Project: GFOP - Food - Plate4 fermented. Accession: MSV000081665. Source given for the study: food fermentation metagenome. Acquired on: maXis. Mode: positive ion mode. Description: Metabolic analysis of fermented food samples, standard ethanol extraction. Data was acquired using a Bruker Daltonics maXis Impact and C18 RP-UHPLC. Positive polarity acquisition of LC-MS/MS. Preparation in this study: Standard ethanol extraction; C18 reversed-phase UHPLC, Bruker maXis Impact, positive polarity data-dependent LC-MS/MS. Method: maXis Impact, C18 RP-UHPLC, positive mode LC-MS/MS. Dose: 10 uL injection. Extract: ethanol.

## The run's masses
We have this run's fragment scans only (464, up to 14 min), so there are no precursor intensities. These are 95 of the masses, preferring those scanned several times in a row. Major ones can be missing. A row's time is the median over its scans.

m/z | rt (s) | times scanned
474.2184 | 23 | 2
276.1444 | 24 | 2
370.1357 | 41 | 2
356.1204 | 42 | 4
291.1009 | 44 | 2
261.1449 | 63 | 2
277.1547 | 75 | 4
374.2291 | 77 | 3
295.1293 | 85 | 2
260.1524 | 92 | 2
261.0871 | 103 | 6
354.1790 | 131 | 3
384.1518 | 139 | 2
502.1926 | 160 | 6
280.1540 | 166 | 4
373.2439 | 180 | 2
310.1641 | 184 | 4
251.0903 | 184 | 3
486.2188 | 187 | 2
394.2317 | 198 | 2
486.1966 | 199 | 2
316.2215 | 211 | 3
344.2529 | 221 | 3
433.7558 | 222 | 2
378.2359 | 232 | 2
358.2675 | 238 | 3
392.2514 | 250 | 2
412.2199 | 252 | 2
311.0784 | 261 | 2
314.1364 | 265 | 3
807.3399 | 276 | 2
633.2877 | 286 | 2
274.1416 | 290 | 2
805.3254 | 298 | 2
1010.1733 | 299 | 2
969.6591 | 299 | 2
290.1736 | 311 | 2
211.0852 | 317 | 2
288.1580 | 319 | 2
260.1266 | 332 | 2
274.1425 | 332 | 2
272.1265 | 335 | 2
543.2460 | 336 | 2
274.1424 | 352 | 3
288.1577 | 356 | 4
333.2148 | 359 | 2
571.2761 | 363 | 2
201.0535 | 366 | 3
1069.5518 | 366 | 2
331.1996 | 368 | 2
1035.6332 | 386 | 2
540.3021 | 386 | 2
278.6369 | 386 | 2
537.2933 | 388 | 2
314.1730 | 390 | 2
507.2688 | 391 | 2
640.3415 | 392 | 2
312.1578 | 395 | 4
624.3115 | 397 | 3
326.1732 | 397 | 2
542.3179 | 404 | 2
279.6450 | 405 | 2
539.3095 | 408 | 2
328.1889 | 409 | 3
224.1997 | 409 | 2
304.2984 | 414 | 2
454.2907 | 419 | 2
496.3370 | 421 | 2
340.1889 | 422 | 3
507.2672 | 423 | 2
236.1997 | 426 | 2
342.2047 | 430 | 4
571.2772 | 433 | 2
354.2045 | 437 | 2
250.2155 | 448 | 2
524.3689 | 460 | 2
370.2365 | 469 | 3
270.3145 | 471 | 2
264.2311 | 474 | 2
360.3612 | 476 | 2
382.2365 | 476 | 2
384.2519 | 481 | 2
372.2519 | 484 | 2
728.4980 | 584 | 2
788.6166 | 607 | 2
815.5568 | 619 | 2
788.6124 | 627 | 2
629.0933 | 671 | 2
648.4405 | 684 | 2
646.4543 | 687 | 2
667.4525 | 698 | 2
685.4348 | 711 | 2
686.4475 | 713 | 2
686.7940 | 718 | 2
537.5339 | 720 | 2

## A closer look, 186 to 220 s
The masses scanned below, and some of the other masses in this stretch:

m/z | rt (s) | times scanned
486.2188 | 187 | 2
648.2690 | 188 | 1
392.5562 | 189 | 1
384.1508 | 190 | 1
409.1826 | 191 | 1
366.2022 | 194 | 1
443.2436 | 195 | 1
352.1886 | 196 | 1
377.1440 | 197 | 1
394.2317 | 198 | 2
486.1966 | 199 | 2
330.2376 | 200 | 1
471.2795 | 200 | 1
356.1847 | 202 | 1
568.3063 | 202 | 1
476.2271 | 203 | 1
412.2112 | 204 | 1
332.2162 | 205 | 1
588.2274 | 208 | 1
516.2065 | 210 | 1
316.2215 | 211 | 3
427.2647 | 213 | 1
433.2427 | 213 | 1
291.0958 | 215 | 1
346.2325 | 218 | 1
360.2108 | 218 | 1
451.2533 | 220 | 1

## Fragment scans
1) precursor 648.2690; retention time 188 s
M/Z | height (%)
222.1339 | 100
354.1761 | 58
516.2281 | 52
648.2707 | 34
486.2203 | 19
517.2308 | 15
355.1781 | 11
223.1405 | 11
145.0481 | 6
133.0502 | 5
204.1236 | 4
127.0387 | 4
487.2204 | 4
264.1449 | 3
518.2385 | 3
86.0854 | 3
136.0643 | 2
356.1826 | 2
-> Precursor loses C5H8O4 to 516.2281, C6H10O5 to 486.2203. No formula scored well. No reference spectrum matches.

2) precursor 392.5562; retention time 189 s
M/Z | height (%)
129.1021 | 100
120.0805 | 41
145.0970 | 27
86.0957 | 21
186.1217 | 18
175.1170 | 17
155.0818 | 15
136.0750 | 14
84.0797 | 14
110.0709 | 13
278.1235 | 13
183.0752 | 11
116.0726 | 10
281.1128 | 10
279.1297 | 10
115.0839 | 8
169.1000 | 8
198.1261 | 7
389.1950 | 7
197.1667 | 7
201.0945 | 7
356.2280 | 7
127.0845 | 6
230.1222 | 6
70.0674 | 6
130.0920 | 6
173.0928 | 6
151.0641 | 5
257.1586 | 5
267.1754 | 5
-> Small ions: 120.0805 C8H10N+, 86.0957 C5H12N+, 84.0797 C5H10N+. No formula scored well. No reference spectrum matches.

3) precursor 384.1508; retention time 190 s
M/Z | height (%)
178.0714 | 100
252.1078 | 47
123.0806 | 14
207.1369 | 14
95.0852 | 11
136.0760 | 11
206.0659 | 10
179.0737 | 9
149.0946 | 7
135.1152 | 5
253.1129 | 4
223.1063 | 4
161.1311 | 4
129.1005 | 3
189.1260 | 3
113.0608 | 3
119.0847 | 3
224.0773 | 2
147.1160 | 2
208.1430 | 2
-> Precursor loses C5H8O4 to 252.1078. Small ions: 136.0760 C8H10NO+, 123.0806 C8H11O+, 95.0852 C7H11+. Candidate ion formulas, none certain: C18H21F3N3O3+, score 0.23. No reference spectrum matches.

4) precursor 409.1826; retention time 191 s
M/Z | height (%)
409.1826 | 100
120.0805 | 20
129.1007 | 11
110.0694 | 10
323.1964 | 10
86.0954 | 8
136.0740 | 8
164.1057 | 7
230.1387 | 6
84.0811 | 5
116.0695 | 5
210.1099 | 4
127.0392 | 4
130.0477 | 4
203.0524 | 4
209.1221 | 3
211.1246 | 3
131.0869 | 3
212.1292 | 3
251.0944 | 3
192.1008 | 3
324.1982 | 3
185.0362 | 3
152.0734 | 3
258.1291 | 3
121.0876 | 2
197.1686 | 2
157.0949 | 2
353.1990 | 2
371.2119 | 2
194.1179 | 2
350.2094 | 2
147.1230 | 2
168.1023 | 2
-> Small ions: 147.1230 C5H15N4O+, 120.0805 C8H10N+, 116.0695 C5H10NO2+, 86.0954 C5H12N+, 84.0811 C5H10N+. No formula scored well. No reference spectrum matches.

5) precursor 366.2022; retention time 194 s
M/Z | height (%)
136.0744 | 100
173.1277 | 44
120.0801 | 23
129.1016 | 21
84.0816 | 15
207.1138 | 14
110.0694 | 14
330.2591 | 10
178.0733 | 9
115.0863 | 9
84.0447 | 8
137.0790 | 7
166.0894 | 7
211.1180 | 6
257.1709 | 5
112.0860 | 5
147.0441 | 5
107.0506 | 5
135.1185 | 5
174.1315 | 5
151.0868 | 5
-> Ion C18H28N3O5+, likely [M+H]+ of C18H27N3O5; structure open. (p = 0.95).
Fragment ions:
- 84.0447 = C4H6NO+
- 84.0816 = C5H10N+
- 112.0860 = C5H10N3+
- 115.0863 = C5H11N2O+
- 120.0801 = C8H10N+
- 129.1016 = C6H13N2O+
- 136.0744 = C8H10NO+
- 147.0441 = C9H7O2+
- 151.0868 = C8H11N2O+
- 173.1277 = C8H17N2O2+ loss of C10H11NO3
Structure candidates for C18H27N3O5 [M+H]+, most likely first:
- Ala-Tyr-Leu, CC(C)CC(NC(=O)C(Cc1ccc(O)cc1)NC(=O)C(C)N)C(=O)O (5%)
- Ala-Tyr-Ile, CCC(C)C(NC(=O)C(Cc1ccc(O)cc1)NC(=O)C(C)N)C(=O)O (4%)
- Tyr-Ala-Leu, CC(C)CC(NC(=O)C(C)NC(=O)C(N)Cc1ccc(O)cc1)C(=O)O (4%)
- other (87%)

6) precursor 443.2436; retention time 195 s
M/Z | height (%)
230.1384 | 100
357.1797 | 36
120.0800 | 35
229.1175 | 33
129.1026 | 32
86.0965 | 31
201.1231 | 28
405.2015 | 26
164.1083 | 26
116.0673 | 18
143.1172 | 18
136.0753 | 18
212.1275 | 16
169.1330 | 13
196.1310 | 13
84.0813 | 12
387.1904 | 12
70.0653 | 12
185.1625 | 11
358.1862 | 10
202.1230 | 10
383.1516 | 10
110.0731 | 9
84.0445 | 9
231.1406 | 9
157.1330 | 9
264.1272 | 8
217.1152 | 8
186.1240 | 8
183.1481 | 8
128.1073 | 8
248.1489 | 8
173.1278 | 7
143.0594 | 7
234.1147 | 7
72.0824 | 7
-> Small ions: 143.0594 C9H7N2+, 129.1026 C6H13N2O+, 128.1073 C7H14NO+, 120.0800 C8H10N+, 86.0965 C5H12N+, 84.0813 C5H10N+, 84.0445 C4H6NO+, 70.0653 C4H8N+. No formula scored well. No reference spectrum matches.

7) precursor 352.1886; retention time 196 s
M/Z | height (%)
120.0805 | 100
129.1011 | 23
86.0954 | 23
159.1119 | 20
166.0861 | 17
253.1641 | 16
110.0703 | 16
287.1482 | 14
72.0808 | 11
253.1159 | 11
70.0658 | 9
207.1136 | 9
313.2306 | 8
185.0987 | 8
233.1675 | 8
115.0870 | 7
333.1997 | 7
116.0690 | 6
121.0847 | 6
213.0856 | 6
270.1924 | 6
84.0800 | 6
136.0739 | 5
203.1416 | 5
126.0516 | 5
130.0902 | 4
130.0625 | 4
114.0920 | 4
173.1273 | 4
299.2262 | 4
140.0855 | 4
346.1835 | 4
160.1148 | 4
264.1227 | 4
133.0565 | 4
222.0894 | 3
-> Small ions: 120.0805 C8H10N+, 116.0690 C5H10NO2+, 115.0870 C5H11N2O+, 86.0954 C5H12N+, 84.0800 C5H10N+, 72.0808 C4H10N+, 70.0658 C4H8N+. No formula scored well. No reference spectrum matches.

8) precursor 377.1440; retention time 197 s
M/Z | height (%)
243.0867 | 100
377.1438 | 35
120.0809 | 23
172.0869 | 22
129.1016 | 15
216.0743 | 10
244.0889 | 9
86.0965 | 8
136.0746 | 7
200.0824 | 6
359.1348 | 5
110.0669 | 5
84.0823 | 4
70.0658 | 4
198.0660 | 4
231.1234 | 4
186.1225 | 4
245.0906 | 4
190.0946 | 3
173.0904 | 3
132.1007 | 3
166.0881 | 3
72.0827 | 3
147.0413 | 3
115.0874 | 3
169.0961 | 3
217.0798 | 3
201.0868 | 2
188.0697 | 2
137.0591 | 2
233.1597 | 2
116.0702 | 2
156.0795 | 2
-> [M+H]+ of C17H20N4O6; best candidate, uncertain: Riboflavin, Cc1cc2nc3c(=O)[nH]c(=O)nc-3n(CC(O)C(O)C(O)CO)c2cc1C. (p = 0.59). Likely class: Pteridines and derivatives.
Fragment ions:
- 70.0658 = C4H8N+
- 86.0965 = C5H12N+
- 120.0809 = C8H10N+
- 129.1016 = C6H13N2O+
- 136.0746 = C8H10NO+
- 172.0869 = C10H10N3+
- 198.0660 = C11H8N3O+ loss of C6H13NO5
- 216.0743 = C11H10N3O2+ loss of C6H11NO4
- 359.1348 = C17H19N4O5+ loss of H2O
- 377.1438 = precursor
Structure candidates for C17H20N4O6 [M+H]+, most likely first:
- Riboflavin, Cc1cc2nc3c(=O)[nH]c(=O)nc-3n(CC(O)C(O)C(O)CO)c2cc1C (59%)
- Cc1cc2nc3[nH]c(=O)n(CC(O)C(O)C(O)CO)c(=O)c3nc2cc1C (9%)
- Cc1cc2nc(-c3nnco3)c(=O)n(CC(O)C(O)C(O)CO)c2cc1C (8%)
- Cc1cccc2c1nc1c(=O)n(C)c(=O)nc-1n2CC(O)C(O)C(O)CO (6%)
- other (18%)

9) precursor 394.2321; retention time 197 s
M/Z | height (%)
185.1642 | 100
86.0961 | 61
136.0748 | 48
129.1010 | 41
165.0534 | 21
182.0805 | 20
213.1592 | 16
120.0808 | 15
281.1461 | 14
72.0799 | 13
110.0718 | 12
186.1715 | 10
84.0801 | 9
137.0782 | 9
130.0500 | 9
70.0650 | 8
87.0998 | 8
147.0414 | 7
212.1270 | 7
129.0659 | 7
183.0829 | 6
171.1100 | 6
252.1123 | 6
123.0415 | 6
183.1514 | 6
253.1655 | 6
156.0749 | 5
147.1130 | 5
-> Ion C20H32N3O5+, likely [M+H]+ of C20H31N3O5; structure open. (p = 0.95). Likely class: Polypeptides.
Fragment ions:
- 70.0650 = C4H8N+
- 72.0799 = C4H10N+
- 84.0801 = C5H10N+
- 86.0961 = C5H12N+
- 110.0718 = C5H8N3+
- 120.0808 = C8H10N+
- 129.0659 = C5H9N2O2+
- 129.1010 = C6H13N2O+
- 130.0500 = C5H8NO3+
- 136.0748 = C8H10NO+
- 147.1130 = C6H15N2O2+
- 156.0749 = C6H10N3O2+
- 165.0534 = C9H9O3+
- 182.0805 = C9H12NO3+
- 185.1642 = C10H21N2O+
- 212.1270 = C11H18NO3+ loss of C9H14N2O2
- 213.1592 = C11H21N2O2+ loss of C9H11NO3
- 281.1461 = C14H21N2O4+ loss of C6H11NO
Structure candidates for C20H31N3O5 [M+H]+, most likely first:
- Ile-Val-Tyr, CCC(C)C(N)C(=O)NC(C(=O)NC(Cc1ccc(O)cc1)C(=O)O)C(C)C (6%)
- Val-Ile-Tyr, CCC(C)C(NC(=O)C(N)C(C)C)C(=O)NC(Cc1ccc(O)cc1)C(=O)O (5%)
- other (89%)

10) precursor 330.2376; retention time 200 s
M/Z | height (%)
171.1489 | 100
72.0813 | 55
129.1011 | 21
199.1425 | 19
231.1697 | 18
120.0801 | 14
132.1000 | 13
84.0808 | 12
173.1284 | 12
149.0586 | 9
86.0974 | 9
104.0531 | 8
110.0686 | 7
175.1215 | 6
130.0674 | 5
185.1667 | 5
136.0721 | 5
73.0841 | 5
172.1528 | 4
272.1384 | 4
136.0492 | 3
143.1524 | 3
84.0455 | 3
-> Ion C16H32N3O4+, likely [M+H]+ of C16H31N3O4; structure open. (p = 0.93).
Fragment ions:
- 72.0813 = C4H10N+
- 84.0808 = C5H10N+
- 120.0801 = C8H10N+
- 129.1011 = C6H13N2O+
- 132.1000 = C6H14NO2+ loss of C10H18N2O2
- 149.0586 = C9H9O2+
- 171.1489 = C9H19N2O+ loss of C7H13NO3
- 173.1284 = C8H17N2O2+ loss of C8H15NO2
- 175.1215 = C11H15N2+
- 199.1425 = C10H19N2O2+ loss of C6H13NO2
- 231.1697 = C11H23N2O3+ loss of C5H9NO
Structure candidates for C16H31N3O4 [M+H]+, most likely first:
- Val-Val-Leu, CC(C)CC(NC(=O)C(NC(=O)C(N)C(C)C)C(C)C)C(=O)O (29%)
- Val-Val-Ile, CCC(C)C(NC(=O)C(NC(=O)C(N)C(C)C)C(C)C)C(=O)O (18%)
- other (53%)

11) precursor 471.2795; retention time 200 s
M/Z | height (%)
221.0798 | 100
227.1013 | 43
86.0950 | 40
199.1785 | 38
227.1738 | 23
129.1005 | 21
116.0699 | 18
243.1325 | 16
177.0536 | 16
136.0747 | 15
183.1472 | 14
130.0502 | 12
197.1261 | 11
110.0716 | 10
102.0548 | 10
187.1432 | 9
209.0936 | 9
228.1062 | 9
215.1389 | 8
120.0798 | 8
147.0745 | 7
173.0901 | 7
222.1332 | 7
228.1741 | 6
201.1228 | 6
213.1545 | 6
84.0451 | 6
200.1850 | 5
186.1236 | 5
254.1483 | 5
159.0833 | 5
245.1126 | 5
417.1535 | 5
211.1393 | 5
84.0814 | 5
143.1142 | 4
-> Small ions: 147.0745 C5H11N2O3+, 116.0699 C5H10NO2+, 102.0548 C4H8NO2+, 86.0950 C5H12N+, 84.0451 C4H6NO+. No formula scored well. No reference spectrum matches.

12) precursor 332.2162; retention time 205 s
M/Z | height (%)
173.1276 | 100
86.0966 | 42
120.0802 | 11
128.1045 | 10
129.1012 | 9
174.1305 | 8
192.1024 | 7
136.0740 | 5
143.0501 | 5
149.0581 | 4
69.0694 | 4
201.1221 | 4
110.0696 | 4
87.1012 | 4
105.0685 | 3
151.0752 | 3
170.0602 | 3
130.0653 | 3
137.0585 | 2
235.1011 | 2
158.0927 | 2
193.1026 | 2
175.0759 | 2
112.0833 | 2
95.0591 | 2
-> Ion C15H30N3O5+, likely [M+H]+ of C15H29N3O5; structure open. (p = 0.93). Likely class: Carboxylic acids and derivatives.
Fragment ions:
- 86.0966 = C5H12N+
- 120.0802 = C8H10N+
- 129.1012 = C6H13N2O+
- 136.0740 = C8H10NO+
- 149.0581 = C9H9O2+
- 173.1276 = C8H17N2O2+ loss of C7H13NO3
Structure candidates for C15H29N3O5 [M+H]+, most likely first:
- Ser-Ile-Ile, CCC(C)C(NC(=O)C(NC(=O)C(N)CO)C(C)CC)C(=O)O (16%)
- Ser-Ile-Leu, CCC(C)C(NC(=O)C(N)CO)C(=O)NC(CC(C)C)C(=O)O (10%)
- Ser-Leu-Leu, CC(C)CC(NC(=O)C(CC(C)C)NC(=O)C(N)CO)C(=O)O (4%)
- Ser-Leu-Ile, CCC(C)C(NC(=O)C(CC(C)C)NC(=O)C(N)CO)C(=O)O (4%)
- other (66%)

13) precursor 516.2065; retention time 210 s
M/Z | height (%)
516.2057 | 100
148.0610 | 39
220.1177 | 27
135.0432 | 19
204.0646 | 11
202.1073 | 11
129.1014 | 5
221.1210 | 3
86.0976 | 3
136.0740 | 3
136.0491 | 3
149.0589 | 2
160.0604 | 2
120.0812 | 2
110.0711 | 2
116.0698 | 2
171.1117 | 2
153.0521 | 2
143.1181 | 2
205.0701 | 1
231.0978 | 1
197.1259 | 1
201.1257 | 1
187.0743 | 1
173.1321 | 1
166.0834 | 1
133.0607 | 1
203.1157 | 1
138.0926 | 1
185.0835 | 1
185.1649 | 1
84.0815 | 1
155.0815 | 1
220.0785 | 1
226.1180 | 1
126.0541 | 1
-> Small ions: 120.0812 C8H10N+, 116.0698 C5H10NO2+. No formula scored well. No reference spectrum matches.

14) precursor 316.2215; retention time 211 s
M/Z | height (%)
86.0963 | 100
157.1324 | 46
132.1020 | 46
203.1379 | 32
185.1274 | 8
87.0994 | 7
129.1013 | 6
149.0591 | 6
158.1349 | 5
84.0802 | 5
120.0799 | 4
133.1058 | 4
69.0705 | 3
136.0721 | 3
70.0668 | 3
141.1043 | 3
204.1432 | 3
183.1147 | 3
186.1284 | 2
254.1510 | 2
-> Ion C15H30N3O4+, likely [M+H]+ of C15H29N3O4; structure open. (p = 0.97).
Fragment ions:
- 84.0802 = C5H10N+
- 86.0963 = C5H12N+
- 120.0799 = C8H10N+
- 129.1013 = C6H13N2O+ loss of C9H17NO3
- 132.1020 = C6H14NO2+ loss of C9H16N2O2
- 149.0591 = C9H9O2+
- 157.1324 = C8H17N2O+ loss of C7H13NO3
- 185.1274 = C9H17N2O2+ loss of C6H13NO2
- 203.1379 = C9H19N2O3+ loss of C6H11NO
Structure candidates for C15H29N3O4 [M+H]+, most likely first:
- Leu-Ala-Leu, CC(C)CC(N)C(=O)NC(C)C(=O)NC(CC(C)C)C(=O)O (13%)
- other (87%)

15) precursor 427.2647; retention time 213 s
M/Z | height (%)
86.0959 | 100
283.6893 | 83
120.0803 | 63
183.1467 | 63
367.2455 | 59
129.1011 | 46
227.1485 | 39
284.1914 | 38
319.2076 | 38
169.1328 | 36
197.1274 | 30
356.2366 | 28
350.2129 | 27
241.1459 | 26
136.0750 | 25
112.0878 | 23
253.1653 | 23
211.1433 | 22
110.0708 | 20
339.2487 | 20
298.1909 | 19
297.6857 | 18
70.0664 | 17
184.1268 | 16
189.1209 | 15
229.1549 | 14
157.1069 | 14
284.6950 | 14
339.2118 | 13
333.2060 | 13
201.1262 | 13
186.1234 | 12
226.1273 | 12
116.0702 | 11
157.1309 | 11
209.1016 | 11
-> Precursor loses C2H4O2 to 367.2455. Small ions: 120.0803 C8H10N+, 116.0702 C5H10NO2+, 86.0959 C5H12N+. No formula scored well. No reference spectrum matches.

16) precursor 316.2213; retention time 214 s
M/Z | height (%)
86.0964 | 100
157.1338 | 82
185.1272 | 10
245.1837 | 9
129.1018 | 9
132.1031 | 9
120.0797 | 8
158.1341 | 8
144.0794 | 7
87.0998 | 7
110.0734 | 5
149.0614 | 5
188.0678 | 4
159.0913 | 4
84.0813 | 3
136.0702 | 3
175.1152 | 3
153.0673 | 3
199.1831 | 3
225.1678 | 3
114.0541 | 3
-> Ion C15H30N3O4+, likely [M+H]+ of C15H29N3O4; structure open. (p = 0.97).
Fragment ions:
- 86.0964 = C5H12N+
- 120.0797 = C8H10N+
- 129.1018 = C6H13N2O+ loss of C9H17NO3
- 144.0794 = C10H10N+
- 157.1338 = C8H17N2O+ loss of C7H13NO3
- 185.1272 = C9H17N2O2+ loss of C6H13NO2
- 245.1837 = C12H25N2O3+ loss of C3H5NO
Structure candidates for C15H29N3O4 [M+H]+, most likely first:
- Ala-Ile-Ile, CCC(C)C(NC(=O)C(NC(=O)C(C)N)C(C)CC)C(=O)O (8%)
- Ala-Ile-Leu, CCC(C)C(NC(=O)C(C)N)C(=O)NC(CC(C)C)C(=O)O (6%)
- Ala-Leu-Ile, CCC(C)C(NC(=O)C(CC(C)C)NC(=O)C(C)N)C(=O)O (5%)
- Ala-Leu-Leu, CC(C)CC(NC(=O)C(CC(C)C)NC(=O)C(C)N)C(=O)O (3%)
- other (78%)

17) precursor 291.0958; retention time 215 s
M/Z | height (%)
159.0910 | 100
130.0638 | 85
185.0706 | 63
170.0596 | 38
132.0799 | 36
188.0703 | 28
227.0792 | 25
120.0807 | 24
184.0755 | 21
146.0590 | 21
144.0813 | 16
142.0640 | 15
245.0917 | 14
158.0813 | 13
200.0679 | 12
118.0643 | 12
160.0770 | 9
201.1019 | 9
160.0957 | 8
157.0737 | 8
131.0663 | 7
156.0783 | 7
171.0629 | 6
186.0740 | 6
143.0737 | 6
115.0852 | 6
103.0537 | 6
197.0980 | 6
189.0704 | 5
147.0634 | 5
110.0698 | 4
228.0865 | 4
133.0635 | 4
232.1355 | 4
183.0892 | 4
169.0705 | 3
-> [M+H]+ of C14H14N2O5; best candidate, uncertain: Malonyltryptophan, O=C(O)CC(=O)NC(Cc1c[nH]c2ccccc12)C(=O)O. (p = 0.66). Likely class: Carboxylic acids and derivatives.
Fragment ions:
- 103.0537 = C8H7+ loss of C6H8N2O5
- 118.0643 = C8H8N+ loss of C6H7NO5
- 120.0807 = C8H10N+ loss of C6H5NO5
- 130.0638 = C9H8N+ loss of C5H7NO5
- 132.0799 = C9H10N+ loss of C5H5NO5
- 142.0640 = C10H8N+ loss of C4H7NO5
- 144.0813 = C10H10N+ loss of C4H5NO5
- 146.0590 = C9H8NO+ loss of C5H7NO4
- 159.0910 = C10H11N2+ loss of C4H4O5
- 170.0596 = C11H8NO+ loss of C3H7NO4
- 184.0755 = C12H10NO+ loss of C2H5NO4
- 185.0706 = C11H9N2O+ loss of C3H6O4
- 188.0703 = C11H10NO2+ loss of C3H5NO3
- 201.1019 = C12H13N2O+ loss of C2H2O4
- 227.0792 = C13H11N2O2+ loss of CH2O2 + H2O
- 245.0917 = C13H13N2O3+ loss of CH2O2
Structure candidates for C14H14N2O5 [M+H]+, most likely first:
- Malonyltryptophan, O=C(O)CC(=O)NC(Cc1c[nH]c2ccccc12)C(=O)O (66%)
- other (34%)

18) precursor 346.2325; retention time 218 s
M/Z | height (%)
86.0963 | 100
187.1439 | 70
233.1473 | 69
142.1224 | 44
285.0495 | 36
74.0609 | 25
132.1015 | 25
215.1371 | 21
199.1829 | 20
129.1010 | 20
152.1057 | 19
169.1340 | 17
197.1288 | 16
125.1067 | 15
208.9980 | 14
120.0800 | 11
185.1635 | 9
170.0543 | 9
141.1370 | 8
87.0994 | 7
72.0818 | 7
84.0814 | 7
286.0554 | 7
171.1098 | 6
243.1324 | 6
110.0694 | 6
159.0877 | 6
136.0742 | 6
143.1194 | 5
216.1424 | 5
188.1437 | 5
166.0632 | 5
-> Tentatively Thr-Leu-Ile, CCC(C)C(NC(=O)C(CC(C)C)NC(=O)C(N)C(C)O)C(=O)O or a related isomer (C16H31N3O5, [M+H]+). (p = 0.52). Likely class: Polypeptides.
Fragment ions:
- 74.0609 = C3H8NO+
- 84.0814 = C5H10N+
- 86.0963 = C5H12N+
- 120.0800 = C8H10N+
- 125.1067 = C7H13N2+
- 129.1010 = C6H13N2O+
- 132.1015 = C6H14NO2+
- 136.0742 = C8H10NO+
- 141.1370 = C8H17N2+
- 142.1224 = C8H16NO+
- 152.1057 = C9H14NO+ loss of C7H18N2O4
- 166.0632 = C12H8N+
- 169.1340 = C9H17N2O+ loss of C7H15NO4
- 170.0543 = C6H8N3O3+
- 185.1635 = C10H21N2O+ loss of C6H11NO4
- 187.1439 = C9H19N2O2+ loss of C7H13NO3
- 188.1437 = C13H18N+
- 197.1288 = C10H17N2O2+ loss of C6H15NO3
- 215.1371 = C10H19N2O3+ loss of C6H13NO2
- 233.1473 = C10H21N2O4+ loss of C6H11NO
- 243.1324 = C11H19N2O4+ loss of C5H13NO

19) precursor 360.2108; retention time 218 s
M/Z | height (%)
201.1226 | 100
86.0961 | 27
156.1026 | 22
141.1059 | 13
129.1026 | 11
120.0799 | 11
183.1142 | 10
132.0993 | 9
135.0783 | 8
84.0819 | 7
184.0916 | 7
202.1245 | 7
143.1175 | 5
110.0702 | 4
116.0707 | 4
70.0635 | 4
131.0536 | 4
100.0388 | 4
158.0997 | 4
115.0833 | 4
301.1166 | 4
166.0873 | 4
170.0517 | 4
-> Ion C16H30N3O6+, likely [M+H]+ of C16H29N3O6; structure open. (p = 0.96). Likely class: Polypeptides.
Fragment ions:
- 86.0961 = C5H12N+
- 110.0702 = C5H8N3+
- 116.0707 = C5H10NO2+
- 120.0799 = C8H10N+
- 129.1026 = C6H13N2O+
- 143.1175 = C7H15N2O+
- 184.0916 = C4H14N3O5+ loss of C12H16O
- 201.1226 = C9H17N2O3+ loss of C7H13NO3
Structure candidates for C16H29N3O6 [M+H]+, most likely first:
- Asp-Ile-Ile, CCC(C)C(NC(=O)C(NC(=O)C(N)CC(=O)O)C(C)CC)C(=O)O (11%)
- Asp-Leu-Ile, CCC(C)C(NC(=O)C(CC(C)C)NC(=O)C(N)CC(=O)O)C(=O)O (8%)
- Asp-Leu-Leu, CC(C)CC(NC(=O)C(CC(C)C)NC(=O)C(N)CC(=O)O)C(=O)O (7%)
- Asp-Ile-Leu, CCC(C)C(NC(=O)C(N)CC(=O)O)C(=O)NC(CC(C)C)C(=O)O (7%)
- other (67%)

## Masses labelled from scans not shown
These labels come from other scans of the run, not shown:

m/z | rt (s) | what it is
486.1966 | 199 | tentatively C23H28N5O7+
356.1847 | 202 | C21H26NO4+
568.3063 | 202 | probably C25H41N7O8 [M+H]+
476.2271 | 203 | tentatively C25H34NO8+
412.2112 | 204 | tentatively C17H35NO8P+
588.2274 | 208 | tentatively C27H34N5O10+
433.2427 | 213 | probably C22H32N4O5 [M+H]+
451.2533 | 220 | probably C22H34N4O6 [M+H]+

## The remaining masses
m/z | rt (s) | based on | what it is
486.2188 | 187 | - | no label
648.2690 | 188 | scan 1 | no label
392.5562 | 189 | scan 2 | no label
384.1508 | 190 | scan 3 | no label
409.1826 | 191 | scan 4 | no label
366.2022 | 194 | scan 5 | probably C18H27N3O5 [M+H]+
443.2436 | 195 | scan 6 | no label
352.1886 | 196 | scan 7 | no label
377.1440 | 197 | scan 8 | tentatively Riboflavin, C17H20N4O6 [M+H]+
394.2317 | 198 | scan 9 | probably C20H31N3O5 [M+H]+
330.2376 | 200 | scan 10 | probably C16H31N3O4 [M+H]+
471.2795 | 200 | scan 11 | no label
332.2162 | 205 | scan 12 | probably C15H29N3O5 [M+H]+
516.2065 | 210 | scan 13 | no label
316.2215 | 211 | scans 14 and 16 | probably C15H29N3O4 [M+H]+
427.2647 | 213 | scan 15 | no label
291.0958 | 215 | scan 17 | tentatively Malonyltryptophan, C14H14N2O5 [M+H]+
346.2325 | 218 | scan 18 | tentatively Thr-Leu-Ile or an isomer, C16H31N3O5 [M+H]+
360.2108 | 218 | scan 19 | probably C16H29N3O6 [M+H]+